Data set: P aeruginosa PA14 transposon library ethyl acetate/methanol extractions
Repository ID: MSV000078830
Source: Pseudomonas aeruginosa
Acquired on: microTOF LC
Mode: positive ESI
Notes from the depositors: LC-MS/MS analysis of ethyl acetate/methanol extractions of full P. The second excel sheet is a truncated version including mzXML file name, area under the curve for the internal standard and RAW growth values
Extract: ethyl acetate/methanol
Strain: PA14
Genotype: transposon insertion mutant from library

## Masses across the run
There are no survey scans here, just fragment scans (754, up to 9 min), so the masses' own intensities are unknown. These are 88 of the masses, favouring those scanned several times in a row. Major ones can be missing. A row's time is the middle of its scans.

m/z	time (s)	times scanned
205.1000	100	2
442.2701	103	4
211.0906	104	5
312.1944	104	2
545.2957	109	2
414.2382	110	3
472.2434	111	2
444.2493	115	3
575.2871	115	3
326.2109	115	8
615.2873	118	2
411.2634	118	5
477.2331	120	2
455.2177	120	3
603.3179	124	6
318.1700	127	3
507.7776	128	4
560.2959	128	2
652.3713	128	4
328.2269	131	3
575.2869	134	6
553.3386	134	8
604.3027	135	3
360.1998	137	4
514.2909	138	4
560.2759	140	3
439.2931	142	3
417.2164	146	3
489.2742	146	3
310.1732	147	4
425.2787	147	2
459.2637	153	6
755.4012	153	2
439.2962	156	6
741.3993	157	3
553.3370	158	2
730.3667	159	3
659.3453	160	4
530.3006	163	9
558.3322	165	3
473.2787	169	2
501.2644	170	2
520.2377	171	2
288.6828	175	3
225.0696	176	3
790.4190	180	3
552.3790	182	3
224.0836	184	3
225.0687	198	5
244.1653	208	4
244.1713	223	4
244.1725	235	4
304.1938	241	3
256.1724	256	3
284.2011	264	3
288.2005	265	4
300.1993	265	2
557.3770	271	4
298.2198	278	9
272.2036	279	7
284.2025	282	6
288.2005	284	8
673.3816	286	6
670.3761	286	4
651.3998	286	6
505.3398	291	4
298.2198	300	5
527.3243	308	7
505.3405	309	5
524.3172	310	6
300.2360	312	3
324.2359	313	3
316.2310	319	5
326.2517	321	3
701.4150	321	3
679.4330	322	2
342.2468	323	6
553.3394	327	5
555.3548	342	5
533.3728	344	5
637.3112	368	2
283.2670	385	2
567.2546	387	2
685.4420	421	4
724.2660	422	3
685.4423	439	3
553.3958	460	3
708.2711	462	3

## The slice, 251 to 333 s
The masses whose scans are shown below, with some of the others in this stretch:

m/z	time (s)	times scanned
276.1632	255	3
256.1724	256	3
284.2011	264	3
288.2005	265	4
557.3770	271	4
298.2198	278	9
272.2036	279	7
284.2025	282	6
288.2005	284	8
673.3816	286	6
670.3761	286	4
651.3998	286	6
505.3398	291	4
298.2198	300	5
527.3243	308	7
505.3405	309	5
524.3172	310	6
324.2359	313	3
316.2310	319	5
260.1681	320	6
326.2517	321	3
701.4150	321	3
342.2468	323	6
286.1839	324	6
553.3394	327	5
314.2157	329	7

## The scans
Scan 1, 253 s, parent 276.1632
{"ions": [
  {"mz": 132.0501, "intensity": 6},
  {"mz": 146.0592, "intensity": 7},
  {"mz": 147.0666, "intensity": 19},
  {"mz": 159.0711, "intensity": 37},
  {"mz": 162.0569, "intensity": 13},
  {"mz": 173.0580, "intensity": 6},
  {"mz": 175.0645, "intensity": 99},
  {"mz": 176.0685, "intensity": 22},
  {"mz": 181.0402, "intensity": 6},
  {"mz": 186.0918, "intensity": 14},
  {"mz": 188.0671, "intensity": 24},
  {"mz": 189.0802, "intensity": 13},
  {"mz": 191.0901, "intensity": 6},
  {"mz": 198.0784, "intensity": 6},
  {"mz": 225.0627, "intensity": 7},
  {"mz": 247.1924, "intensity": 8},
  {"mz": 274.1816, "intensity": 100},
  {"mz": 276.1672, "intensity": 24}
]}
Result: Tentative composition C16H22NO3+. A better scan would help confirm this.

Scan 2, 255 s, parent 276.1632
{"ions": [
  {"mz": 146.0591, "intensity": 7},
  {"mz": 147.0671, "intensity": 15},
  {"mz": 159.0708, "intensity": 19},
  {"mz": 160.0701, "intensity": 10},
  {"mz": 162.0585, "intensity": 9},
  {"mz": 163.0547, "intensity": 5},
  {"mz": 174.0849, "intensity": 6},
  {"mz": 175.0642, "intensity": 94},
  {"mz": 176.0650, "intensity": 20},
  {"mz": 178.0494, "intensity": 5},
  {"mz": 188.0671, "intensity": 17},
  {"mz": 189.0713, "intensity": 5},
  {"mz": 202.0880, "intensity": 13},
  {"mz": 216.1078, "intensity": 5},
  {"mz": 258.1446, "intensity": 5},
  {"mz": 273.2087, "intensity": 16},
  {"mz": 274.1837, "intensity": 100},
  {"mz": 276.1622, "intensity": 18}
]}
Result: Tentative composition C16H22NO3+. A better scan would help confirm this. Some main peaks are unassigned, so the spectrum may be mixed.

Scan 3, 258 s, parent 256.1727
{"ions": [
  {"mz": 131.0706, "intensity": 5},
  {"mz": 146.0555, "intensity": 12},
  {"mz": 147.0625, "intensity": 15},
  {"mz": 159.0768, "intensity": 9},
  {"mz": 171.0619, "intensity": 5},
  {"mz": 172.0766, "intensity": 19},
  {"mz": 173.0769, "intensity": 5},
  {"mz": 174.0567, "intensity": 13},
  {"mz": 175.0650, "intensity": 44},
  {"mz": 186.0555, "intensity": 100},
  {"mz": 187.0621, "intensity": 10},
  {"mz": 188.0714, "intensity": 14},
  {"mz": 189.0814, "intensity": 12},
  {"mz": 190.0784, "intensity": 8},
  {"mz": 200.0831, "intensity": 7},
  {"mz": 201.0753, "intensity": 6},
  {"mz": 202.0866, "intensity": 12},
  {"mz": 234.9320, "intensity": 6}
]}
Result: Likely calcium adduct ion: CaC11H26N3O+. Confidence 0.57.

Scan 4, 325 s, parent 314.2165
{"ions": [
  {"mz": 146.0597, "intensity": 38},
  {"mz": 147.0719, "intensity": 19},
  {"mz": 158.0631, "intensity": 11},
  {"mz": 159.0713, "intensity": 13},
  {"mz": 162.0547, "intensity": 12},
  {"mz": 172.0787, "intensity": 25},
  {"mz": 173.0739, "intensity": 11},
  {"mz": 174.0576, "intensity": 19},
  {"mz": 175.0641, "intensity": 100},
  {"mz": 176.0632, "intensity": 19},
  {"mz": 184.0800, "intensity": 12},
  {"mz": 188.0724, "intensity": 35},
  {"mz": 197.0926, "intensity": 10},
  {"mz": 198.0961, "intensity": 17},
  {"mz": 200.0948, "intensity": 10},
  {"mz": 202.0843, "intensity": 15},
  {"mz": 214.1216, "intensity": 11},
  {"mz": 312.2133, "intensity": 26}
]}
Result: Likely metal adduct ion. A better scan would help confirm this. Confidence 0.76.

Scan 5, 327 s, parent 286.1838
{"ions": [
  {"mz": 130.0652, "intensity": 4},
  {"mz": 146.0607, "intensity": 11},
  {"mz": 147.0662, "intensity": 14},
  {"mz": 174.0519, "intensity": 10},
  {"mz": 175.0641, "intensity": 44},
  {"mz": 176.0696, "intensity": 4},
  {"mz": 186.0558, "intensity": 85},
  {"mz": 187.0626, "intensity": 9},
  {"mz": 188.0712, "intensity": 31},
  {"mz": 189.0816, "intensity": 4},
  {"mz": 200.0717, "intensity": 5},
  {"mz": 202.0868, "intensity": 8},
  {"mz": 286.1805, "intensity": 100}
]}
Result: Likely calcium adduct ion: CaC15H29NNa+. Confidence 0.79.

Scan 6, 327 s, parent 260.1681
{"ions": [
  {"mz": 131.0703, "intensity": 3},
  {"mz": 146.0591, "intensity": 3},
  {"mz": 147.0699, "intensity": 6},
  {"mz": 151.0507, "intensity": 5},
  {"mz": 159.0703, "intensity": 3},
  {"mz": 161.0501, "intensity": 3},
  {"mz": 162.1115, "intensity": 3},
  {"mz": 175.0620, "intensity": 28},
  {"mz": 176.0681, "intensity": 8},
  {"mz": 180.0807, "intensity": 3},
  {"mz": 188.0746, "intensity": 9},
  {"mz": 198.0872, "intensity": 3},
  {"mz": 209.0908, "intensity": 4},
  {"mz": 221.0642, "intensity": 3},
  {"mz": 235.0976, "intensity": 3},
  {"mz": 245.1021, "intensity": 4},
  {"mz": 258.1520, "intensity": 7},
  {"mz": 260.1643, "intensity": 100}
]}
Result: Tentative composition C16H22NO2+. A better scan would help confirm this.

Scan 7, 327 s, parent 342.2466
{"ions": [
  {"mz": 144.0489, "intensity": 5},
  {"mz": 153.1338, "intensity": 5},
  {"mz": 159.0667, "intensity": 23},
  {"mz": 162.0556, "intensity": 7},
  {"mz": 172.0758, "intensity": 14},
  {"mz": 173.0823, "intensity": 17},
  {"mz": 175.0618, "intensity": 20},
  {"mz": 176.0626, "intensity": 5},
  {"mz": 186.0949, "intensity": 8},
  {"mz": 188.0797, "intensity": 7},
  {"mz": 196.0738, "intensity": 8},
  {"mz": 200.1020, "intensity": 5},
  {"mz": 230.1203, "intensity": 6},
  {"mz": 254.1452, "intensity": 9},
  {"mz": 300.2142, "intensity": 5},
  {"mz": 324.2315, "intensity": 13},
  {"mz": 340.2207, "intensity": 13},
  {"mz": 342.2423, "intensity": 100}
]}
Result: Tentative composition C22H32NO2+. A better scan would help confirm this.

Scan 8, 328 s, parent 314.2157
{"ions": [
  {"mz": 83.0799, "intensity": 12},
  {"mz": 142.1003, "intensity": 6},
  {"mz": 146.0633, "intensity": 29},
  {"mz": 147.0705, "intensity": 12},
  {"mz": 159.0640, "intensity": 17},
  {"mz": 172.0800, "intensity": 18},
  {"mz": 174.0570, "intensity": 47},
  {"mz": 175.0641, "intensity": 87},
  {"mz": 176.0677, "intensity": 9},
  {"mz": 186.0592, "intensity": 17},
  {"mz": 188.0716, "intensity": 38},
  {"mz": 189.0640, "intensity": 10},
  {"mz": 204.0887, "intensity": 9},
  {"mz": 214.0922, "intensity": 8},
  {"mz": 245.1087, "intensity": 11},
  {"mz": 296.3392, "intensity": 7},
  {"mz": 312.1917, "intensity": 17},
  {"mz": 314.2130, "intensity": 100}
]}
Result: Likely metal adduct ion. Confidence 0.77.

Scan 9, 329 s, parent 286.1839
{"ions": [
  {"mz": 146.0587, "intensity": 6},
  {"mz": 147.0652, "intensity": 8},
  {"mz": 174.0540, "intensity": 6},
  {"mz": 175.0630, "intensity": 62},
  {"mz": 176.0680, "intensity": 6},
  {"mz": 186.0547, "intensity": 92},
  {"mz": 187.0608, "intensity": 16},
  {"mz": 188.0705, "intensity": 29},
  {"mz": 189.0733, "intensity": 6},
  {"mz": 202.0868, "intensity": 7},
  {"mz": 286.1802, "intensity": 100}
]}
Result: Likely calcium adduct ion: CaC15H29NNa+. Confidence 0.79.

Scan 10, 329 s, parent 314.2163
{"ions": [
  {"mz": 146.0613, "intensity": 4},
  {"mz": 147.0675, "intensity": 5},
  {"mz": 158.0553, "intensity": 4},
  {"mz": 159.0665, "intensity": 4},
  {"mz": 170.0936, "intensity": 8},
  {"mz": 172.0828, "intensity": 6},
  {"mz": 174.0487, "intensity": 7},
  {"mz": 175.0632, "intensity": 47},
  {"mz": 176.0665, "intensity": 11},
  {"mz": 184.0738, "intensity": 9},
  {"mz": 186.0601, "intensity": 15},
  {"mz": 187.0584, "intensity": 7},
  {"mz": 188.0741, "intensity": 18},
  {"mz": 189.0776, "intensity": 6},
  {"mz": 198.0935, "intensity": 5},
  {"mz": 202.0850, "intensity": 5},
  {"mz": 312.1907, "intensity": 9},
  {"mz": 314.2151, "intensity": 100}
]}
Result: Likely metal adduct ion. A better scan would help confirm this. Confidence 0.75.

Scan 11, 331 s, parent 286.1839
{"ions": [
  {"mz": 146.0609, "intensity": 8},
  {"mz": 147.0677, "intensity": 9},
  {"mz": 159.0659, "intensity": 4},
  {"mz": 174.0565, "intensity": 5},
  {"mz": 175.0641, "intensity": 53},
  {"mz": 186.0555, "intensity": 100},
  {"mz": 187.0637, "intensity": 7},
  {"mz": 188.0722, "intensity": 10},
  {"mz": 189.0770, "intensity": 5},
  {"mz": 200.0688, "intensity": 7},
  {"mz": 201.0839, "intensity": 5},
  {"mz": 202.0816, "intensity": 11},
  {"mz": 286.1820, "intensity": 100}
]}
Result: Likely calcium adduct ion: CaC15H29NNa+. Confidence 0.79.

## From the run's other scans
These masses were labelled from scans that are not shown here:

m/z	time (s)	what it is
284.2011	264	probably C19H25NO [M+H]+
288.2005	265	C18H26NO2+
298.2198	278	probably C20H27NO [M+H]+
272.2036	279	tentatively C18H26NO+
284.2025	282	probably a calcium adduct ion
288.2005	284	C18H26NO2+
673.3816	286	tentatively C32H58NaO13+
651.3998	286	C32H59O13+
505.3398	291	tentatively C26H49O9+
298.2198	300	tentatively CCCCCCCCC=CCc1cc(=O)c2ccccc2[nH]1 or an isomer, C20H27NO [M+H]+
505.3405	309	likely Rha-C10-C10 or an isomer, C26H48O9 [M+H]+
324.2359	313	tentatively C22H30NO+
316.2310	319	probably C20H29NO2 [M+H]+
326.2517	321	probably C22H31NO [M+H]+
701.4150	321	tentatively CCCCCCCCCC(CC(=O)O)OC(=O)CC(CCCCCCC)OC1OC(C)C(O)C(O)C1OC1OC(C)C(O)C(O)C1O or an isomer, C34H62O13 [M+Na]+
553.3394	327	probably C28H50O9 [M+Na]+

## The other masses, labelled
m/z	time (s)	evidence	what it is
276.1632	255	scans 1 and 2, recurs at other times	tentatively C16H22NO3+ (perhaps background, or a peak's tail)
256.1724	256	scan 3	probably a calcium adduct ion
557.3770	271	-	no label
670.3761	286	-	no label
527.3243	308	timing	probably [M+Na]+ of the molecule that gives 505.3405 (likely Rha-C10-C10 or an isomer)
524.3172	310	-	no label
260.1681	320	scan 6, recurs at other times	tentatively C16H22NO2+ (perhaps background, or a peak's tail)
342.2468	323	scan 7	tentatively C22H32NO2+
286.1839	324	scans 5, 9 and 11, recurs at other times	probably a calcium adduct ion (perhaps background, or a peak's tail)
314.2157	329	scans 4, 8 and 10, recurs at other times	probably a metal adduct ion (perhaps background, or a peak's tail)

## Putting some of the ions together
- At 309 s, 2 masses probably come from one molecule, likely Rha-C10-C10 or an isomer (C26H48O9): 505.3405 [M+H]+ and 527.3243 [M+Na]+.